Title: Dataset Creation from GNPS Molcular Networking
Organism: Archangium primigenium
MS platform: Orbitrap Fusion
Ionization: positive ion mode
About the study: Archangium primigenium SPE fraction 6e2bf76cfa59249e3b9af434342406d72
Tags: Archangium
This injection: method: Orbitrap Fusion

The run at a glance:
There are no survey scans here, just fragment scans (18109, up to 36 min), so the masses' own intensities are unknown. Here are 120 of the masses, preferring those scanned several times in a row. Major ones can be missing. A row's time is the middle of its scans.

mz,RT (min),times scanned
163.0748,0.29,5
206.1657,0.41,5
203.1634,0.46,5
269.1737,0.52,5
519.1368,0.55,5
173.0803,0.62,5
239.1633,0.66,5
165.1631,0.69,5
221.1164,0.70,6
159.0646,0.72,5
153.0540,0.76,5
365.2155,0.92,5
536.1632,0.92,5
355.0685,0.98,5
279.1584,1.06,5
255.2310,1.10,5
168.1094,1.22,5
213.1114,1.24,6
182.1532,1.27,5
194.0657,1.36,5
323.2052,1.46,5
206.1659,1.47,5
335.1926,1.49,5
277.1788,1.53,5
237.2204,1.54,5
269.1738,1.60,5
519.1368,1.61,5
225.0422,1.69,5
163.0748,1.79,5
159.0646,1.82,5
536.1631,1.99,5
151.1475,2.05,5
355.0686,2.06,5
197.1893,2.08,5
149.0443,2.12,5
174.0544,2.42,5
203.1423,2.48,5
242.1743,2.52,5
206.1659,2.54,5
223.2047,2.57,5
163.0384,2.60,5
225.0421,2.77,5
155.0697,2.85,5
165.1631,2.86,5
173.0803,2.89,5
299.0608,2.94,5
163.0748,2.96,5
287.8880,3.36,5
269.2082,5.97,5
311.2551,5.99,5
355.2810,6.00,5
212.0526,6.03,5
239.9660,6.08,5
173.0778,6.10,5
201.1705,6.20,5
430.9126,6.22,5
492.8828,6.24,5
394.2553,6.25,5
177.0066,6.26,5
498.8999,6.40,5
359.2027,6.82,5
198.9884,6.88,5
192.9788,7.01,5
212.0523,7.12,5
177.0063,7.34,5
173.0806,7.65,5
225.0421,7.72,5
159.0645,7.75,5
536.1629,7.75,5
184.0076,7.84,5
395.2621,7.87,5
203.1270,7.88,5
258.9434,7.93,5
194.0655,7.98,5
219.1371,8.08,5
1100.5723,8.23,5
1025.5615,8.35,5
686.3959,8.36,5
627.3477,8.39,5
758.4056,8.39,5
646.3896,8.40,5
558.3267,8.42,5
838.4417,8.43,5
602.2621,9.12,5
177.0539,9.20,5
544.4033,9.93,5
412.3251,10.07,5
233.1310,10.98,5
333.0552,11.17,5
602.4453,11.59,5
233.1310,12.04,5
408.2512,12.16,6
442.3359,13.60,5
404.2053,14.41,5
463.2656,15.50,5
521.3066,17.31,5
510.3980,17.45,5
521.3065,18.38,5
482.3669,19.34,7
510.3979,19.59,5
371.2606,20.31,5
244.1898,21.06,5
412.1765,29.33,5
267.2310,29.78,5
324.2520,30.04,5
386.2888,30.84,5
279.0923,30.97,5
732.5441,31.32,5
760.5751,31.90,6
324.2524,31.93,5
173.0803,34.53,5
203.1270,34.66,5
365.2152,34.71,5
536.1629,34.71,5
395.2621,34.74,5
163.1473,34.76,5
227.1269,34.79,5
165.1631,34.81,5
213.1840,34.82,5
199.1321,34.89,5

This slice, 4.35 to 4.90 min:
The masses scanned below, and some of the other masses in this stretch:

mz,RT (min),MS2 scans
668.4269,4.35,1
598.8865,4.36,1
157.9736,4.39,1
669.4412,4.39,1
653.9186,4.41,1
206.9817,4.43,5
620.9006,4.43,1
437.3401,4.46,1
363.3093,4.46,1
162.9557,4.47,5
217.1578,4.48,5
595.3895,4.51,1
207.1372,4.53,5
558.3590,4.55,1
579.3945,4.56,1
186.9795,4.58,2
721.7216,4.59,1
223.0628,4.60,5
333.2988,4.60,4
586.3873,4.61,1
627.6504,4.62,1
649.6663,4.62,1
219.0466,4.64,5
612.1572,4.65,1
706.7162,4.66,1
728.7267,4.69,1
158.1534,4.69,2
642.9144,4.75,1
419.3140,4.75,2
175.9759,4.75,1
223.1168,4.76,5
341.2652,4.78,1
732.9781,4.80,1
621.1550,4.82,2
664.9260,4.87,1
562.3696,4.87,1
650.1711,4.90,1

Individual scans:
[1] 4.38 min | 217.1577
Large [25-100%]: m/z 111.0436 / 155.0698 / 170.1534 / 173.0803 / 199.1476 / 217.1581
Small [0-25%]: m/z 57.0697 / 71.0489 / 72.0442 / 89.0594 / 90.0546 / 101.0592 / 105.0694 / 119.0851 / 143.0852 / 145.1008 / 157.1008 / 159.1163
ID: Tentative composition C15H21O+.

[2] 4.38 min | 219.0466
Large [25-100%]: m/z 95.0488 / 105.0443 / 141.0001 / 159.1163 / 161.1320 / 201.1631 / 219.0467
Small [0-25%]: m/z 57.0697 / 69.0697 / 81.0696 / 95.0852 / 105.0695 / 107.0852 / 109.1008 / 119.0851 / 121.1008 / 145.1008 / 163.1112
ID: Best structure, with high confidence: Diphenylsulfone, O=S(=O)(c1ccccc1)c1ccccc1 (C12H10O2S, [M+H]+).

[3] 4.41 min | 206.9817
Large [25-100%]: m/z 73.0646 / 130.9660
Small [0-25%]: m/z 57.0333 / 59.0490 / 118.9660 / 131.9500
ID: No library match. No formula scored well. Precursor loses C2H5NO2 to 131.9500.

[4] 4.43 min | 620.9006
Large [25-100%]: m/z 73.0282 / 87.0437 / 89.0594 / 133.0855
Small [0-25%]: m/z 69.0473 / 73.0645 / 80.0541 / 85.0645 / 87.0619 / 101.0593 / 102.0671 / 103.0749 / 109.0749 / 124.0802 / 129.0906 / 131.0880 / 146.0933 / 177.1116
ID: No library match. No formula scored well. Fragments with one fitting formula: 129.0906 C7H13O2+, 103.0749 C5H11O2+, 101.0593 C5H9O2+, 89.0594 C4H9O2+, 87.0437 C4H7O2+, 85.0645 C5H9O+, 73.0645 C4H9O+, 73.0282 C3H5O2+. Often a marker: 89.0594 (polyethylene glycol unit); isomers are possible.

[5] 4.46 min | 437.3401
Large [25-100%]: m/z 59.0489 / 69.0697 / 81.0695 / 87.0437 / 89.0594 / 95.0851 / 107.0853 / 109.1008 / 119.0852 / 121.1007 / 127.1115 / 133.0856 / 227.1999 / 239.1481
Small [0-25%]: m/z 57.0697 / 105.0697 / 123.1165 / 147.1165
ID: Tentative composition C30H45O2+. (p = 0.82).
Peak formulas, by exact mass: 57.0697 C4H9+; 59.0489 C3H7O+; 69.0697 C5H9+; 81.0695 C6H9+; 87.0437 C4H7O2+; 95.0851 C7H11+; 105.0697 C8H9+; 107.0853 C8H11+; 109.1008 C8H13+; 119.0852 C9H11+; 121.1007 C9H13+; 123.1165 C9H15+; 127.1115 C8H15O+; 147.1165 C11H15+; 227.1999 C14H27O2+

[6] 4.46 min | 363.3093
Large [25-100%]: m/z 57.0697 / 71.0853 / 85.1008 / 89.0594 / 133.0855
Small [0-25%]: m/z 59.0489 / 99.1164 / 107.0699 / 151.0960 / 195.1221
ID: [M+H]+ of C20H42O5; a weak lead is 2-[2-[2-[2-(5-methylundecoxy)ethoxy]ethoxy]ethoxy]ethanol, CCCCCCC(C)CCCCOCCOCCOCCOCCO or something close to it. (p = 0.52). Likely class: Organooxygen compounds.
Peak formulas, by exact mass: 57.0697 C4H9+; 59.0489 C3H7O+; 71.0853 C5H11+; 85.1008 C6H13+; 99.1164 C7H15+; 107.0699 C4H11O3+; 151.0960 C6H15O4+; 195.1221 C8H19O5+

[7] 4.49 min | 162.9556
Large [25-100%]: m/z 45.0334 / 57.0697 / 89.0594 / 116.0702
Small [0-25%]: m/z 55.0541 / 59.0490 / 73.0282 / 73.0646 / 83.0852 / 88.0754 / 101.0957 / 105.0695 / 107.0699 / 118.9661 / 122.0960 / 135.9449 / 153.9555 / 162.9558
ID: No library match. No formula scored well. Precursor loses HCN to 135.9449.

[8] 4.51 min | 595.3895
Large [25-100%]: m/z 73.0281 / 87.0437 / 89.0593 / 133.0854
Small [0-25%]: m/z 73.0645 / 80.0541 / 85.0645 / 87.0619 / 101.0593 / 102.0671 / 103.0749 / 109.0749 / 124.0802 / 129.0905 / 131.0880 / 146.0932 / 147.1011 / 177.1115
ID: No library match. No formula scored well. Fragments with one fitting formula: 147.1011 C7H15O3+, 129.0905 C7H13O2+, 103.0749 C5H11O2+, 101.0593 C5H9O2+, 89.0593 C4H9O2+, 87.0437 C4H7O2+, 85.0645 C5H9O+, 73.0645 C4H9O+, 73.0281 C3H5O2+. Often a marker: 89.0593 (polyethylene glycol unit); isomers are possible.

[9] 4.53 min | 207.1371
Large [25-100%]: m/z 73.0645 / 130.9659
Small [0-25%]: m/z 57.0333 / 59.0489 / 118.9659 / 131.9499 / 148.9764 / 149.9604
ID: Tentative composition C13H19O2+. (p = 0.84).
Peak formulas, by exact mass: 57.0333 C3H5O+; 59.0489 C3H7O+; 73.0645 C4H9O+

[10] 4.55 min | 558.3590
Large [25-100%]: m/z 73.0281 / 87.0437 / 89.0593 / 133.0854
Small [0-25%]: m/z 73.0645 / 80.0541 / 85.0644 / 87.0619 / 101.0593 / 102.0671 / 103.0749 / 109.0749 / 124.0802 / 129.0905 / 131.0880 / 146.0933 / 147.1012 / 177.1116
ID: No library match. Tentative formulas, best first: C27H53NNaO9+, score 0.08. Fragments with one fitting formula: 147.1012 C7H15O3+, 129.0905 C7H13O2+, 103.0749 C5H11O2+, 101.0593 C5H9O2+, 89.0593 C4H9O2+, 87.0437 C4H7O2+, 85.0644 C5H9O+, 73.0645 C4H9O+, 73.0281 C3H5O2+. Often a marker: 89.0593 (polyethylene glycol unit); isomers are possible.

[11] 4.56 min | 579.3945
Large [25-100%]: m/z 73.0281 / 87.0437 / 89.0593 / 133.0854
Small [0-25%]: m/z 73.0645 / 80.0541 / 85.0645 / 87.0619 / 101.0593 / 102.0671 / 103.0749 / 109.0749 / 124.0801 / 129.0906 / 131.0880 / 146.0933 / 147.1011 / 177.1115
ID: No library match. No formula scored well. Fragments with one fitting formula: 147.1011 C7H15O3+, 129.0906 C7H13O2+, 103.0749 C5H11O2+, 101.0593 C5H9O2+, 89.0593 C4H9O2+, 87.0437 C4H7O2+, 85.0645 C5H9O+, 73.0645 C4H9O+, 73.0281 C3H5O2+. Often a marker: 89.0593 (polyethylene glycol unit); isomers are possible.

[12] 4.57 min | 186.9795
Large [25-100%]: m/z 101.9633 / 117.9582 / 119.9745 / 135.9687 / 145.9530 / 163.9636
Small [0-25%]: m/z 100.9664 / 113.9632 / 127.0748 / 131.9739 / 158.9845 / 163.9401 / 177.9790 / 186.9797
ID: Likely inorganic or metal-containing ion. (p = 0.80)

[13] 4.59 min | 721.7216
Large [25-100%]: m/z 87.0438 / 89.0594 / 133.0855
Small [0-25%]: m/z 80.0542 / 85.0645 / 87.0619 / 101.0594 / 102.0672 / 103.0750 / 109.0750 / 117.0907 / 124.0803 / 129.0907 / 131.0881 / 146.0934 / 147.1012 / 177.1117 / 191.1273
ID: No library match. No formula scored well. Fragments with one fitting formula: 147.1012 C7H15O3+, 129.0907 C7H13O2+, 117.0907 C6H13O2+, 103.0750 C5H11O2+, 101.0594 C5H9O2+, 89.0594 C4H9O2+, 87.0438 C4H7O2+, 85.0645 C5H9O+. Often a marker: 89.0594 (polyethylene glycol unit); isomers are possible.

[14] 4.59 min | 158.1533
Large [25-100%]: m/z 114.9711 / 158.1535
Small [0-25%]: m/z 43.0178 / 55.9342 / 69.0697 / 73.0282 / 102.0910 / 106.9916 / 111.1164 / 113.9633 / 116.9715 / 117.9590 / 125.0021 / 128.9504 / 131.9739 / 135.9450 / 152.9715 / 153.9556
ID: Ion C9H20NO+, likely [M+H]+ of C9H19NO; structure open.

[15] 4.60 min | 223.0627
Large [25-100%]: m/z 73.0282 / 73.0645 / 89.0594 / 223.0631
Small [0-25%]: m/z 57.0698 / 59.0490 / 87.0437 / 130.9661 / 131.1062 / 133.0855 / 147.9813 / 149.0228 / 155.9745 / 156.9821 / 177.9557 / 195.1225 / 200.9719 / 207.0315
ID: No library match. No formula scored well. Fragments with one fitting formula: 131.1062 C7H15O2+, 89.0594 C4H9O2+, 87.0437 C4H7O2+, 73.0645 C4H9O+, 73.0282 C3H5O2+, 59.0490 C3H7O+, 57.0698 C4H9+. Often a marker: 89.0594 (polyethylene glycol unit); isomers are possible.

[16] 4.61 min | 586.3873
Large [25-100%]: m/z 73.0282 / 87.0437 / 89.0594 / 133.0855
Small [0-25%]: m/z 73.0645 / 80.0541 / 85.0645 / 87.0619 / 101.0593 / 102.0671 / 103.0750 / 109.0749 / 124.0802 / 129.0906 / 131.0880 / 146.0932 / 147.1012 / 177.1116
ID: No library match. No formula scored well. Fragments with one fitting formula: 147.1012 C7H15O3+, 129.0906 C7H13O2+, 103.0750 C5H11O2+, 101.0593 C5H9O2+, 89.0594 C4H9O2+, 87.0437 C4H7O2+, 85.0645 C5H9O+, 73.0645 C4H9O+, 73.0282 C3H5O2+. Often a marker: 89.0594 (polyethylene glycol unit); isomers are possible.

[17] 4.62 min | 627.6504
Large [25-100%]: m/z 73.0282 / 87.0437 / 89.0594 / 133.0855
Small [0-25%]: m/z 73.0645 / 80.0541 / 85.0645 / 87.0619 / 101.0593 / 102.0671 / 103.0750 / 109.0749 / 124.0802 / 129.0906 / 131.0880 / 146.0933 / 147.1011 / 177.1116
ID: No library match. No formula scored well. Fragments with one fitting formula: 147.1011 C7H15O3+, 129.0906 C7H13O2+, 103.0750 C5H11O2+, 101.0593 C5H9O2+, 89.0594 C4H9O2+, 87.0437 C4H7O2+, 85.0645 C5H9O+, 73.0645 C4H9O+, 73.0282 C3H5O2+. Often a marker: 89.0594 (polyethylene glycol unit); isomers are possible.

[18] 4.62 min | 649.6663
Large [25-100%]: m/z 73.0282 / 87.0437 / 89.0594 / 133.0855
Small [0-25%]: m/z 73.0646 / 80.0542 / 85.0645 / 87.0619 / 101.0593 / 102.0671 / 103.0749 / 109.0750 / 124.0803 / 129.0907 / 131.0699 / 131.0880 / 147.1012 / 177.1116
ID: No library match. No formula scored well. Fragments with one fitting formula: 147.1012 C7H15O3+, 131.0699 C6H11O3+, 129.0907 C7H13O2+, 103.0749 C5H11O2+, 101.0593 C5H9O2+, 89.0594 C4H9O2+, 87.0437 C4H7O2+, 85.0645 C5H9O+, 73.0646 C4H9O+, 73.0282 C3H5O2+. Often a marker: 89.0594 (polyethylene glycol unit); isomers are possible.

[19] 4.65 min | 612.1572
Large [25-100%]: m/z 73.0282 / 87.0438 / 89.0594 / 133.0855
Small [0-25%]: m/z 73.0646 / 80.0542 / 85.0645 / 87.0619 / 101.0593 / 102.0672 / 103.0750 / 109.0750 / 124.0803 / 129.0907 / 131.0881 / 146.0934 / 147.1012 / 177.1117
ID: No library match. No formula scored well. Fragments with one fitting formula: 147.1012 C7H15O3+, 129.0907 C7H13O2+, 103.0750 C5H11O2+, 101.0593 C5H9O2+, 89.0594 C4H9O2+, 87.0438 C4H7O2+, 85.0645 C5H9O+, 73.0646 C4H9O+, 73.0282 C3H5O2+. Often a marker: 89.0594 (polyethylene glycol unit); isomers are possible.

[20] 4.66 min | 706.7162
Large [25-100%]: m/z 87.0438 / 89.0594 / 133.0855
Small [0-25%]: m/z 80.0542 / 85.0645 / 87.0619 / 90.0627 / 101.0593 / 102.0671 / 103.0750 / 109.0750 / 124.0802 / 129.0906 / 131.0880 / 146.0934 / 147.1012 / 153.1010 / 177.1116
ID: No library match. No formula scored well. Fragments with one fitting formula: 147.1012 C7H15O3+, 129.0906 C7H13O2+, 103.0750 C5H11O2+, 101.0593 C5H9O2+, 89.0594 C4H9O2+, 87.0438 C4H7O2+, 85.0645 C5H9O+. Often a marker: 89.0594 (polyethylene glycol unit); isomers are possible.

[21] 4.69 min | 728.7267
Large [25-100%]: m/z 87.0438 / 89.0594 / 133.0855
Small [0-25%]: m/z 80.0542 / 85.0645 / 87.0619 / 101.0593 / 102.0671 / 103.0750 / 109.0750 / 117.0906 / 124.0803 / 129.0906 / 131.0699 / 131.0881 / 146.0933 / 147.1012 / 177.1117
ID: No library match. No formula scored well. Fragments with one fitting formula: 147.1012 C7H15O3+, 131.0699 C6H11O3+, 129.0906 C7H13O2+, 103.0750 C5H11O2+, 101.0593 C5H9O2+, 89.0594 C4H9O2+, 87.0438 C4H7O2+, 85.0645 C5H9O+. Often a marker: 89.0594 (polyethylene glycol unit); isomers are possible.

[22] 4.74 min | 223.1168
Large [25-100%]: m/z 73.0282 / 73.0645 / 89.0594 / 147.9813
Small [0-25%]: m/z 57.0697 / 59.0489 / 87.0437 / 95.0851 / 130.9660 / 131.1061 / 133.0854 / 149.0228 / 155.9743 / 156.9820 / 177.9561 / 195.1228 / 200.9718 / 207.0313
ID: [M+H]+ of C9H18O6; best candidate, uncertain: 2-[2-[2-(2-hydroxyethoxy)ethoxy]ethoxy]ethyl formate, O=COCCOCCOCCOCCO. (p = 0.50).
Structure candidates for C9H18O6 [M+H]+, most likely first: 2-[2-[2-(2-hydroxyethoxy)ethoxy]ethoxy]ethyl formate, O=COCCOCCOCCOCCO: 0.50; not listed: 0.50
Peak formulas, by exact mass: 57.0697 C4H9+; 59.0489 C3H7O+; 73.0282 C3H5O2+; 73.0645 C4H9O+; 87.0437 C4H7O2+; 89.0594 C4H9O2+; 95.0851 C7H11+; 131.1061 C7H15O2+ loss of C2H4O4; 195.1228 C8H19O5+ loss of CO

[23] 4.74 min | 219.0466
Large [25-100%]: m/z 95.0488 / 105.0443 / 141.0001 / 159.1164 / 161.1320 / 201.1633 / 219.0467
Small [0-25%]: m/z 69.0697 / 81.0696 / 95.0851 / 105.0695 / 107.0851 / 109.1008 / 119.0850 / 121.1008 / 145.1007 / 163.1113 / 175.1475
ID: Best structure, with high confidence: Diphenylsulfone, O=S(=O)(c1ccccc1)c1ccccc1 (C12H10O2S, [M+H]+).

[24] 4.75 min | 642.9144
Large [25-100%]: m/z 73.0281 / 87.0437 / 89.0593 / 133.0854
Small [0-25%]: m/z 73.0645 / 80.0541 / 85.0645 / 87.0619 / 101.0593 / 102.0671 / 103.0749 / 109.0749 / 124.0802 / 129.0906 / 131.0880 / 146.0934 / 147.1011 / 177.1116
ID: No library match. No formula scored well. Fragments with one fitting formula: 147.1011 C7H15O3+, 129.0906 C7H13O2+, 103.0749 C5H11O2+, 101.0593 C5H9O2+, 89.0593 C4H9O2+, 87.0437 C4H7O2+, 85.0645 C5H9O+, 73.0645 C4H9O+, 73.0281 C3H5O2+. Often a marker: 89.0593 (polyethylene glycol unit); isomers are possible.

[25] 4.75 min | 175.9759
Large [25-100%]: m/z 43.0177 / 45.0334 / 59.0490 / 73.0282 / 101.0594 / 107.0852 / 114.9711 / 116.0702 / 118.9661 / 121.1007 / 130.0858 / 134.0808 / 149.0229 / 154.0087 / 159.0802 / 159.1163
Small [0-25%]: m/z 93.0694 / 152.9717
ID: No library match. No formula scored well. Fragments with one fitting formula: 43.0177 C2H3O+.

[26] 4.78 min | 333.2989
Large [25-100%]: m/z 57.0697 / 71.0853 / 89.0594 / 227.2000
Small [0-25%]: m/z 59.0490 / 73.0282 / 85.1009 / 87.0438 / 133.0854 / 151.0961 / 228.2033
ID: Composition C19H41O4+; not identified further. (p = 0.98).
Peak formulas, by exact mass: 57.0697 C4H9+; 59.0490 C3H7O+; 71.0853 C5H11+; 73.0282 C3H5O2+; 85.1009 C6H13+; 87.0438 C4H7O2+; 151.0961 C6H15O4+

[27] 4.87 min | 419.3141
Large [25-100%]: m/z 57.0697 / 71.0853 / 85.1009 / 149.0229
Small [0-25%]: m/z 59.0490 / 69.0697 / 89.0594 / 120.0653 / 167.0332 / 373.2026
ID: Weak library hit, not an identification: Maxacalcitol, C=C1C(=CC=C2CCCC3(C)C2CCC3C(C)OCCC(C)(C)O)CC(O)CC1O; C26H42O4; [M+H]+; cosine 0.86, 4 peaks. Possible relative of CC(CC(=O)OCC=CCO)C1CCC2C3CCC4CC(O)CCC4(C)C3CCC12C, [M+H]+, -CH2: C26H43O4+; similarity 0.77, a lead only. Tentative formulas, best first: C26H43O4+, score 0.74. Under C26H43O4+: assigned product ions: 167.0332 C8H7O4+, 149.0229 C8H5O3+, 85.1009 C6H13+, 71.0853 C5H11+, 69.0697 C5H9+, 59.0490 C3H7O+, 57.0697 C4H9+.

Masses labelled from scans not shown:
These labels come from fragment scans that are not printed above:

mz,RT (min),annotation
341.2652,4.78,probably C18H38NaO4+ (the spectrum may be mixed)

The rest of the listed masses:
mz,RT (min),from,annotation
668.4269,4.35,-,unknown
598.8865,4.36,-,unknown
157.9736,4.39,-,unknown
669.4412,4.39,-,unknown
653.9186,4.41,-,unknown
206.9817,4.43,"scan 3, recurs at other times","unknown (perhaps background, or a peak's tail)"
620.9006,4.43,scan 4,unknown
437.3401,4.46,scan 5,tentatively C30H45O2+
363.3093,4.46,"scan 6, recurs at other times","tentatively 2-[2-[2-[2-(5-methylundecoxy)ethoxy]ethoxy]ethoxy]ethanol or an isomer, C20H42O5 [M+H]+, usually a lab contaminant (perhaps background, or a peak's tail)"
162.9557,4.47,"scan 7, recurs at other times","unknown (perhaps background, or a peak's tail)"
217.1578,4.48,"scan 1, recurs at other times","tentatively C15H21O+ (perhaps background, or a peak's tail)"
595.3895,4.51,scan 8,unknown
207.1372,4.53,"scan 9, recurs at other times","tentatively C13H19O2+ (perhaps background, or a peak's tail)"
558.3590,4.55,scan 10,unknown
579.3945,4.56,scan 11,unknown
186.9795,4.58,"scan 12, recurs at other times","probably an inorganic or metal-containing ion (perhaps background, or a peak's tail)"
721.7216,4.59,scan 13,unknown
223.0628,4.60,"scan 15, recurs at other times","unknown (perhaps background, or a peak's tail)"
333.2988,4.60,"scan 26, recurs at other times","C19H41O4+ (perhaps background, or a peak's tail)"
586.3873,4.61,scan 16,unknown
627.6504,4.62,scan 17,unknown
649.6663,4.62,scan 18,unknown
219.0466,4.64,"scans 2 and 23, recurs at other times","likely Diphenylsulfone, C12H10O2S [M+H]+, usually a lab contaminant (perhaps background, or a peak's tail)"
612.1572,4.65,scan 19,unknown
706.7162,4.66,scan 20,unknown
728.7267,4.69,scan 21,unknown
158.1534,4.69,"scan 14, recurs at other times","probably C9H19NO [M+H]+ (perhaps background, or a peak's tail)"
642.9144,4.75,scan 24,unknown
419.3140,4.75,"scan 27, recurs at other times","unknown (perhaps background, or a peak's tail)"
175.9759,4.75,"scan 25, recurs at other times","unknown (perhaps background, or a peak's tail)"
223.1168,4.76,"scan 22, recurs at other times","tentatively 2-[2-[2-(2-hydroxyethoxy)ethoxy]ethoxy]ethyl formate, C9H18O6 [M+H]+, usually a lab contaminant (perhaps background, or a peak's tail)"
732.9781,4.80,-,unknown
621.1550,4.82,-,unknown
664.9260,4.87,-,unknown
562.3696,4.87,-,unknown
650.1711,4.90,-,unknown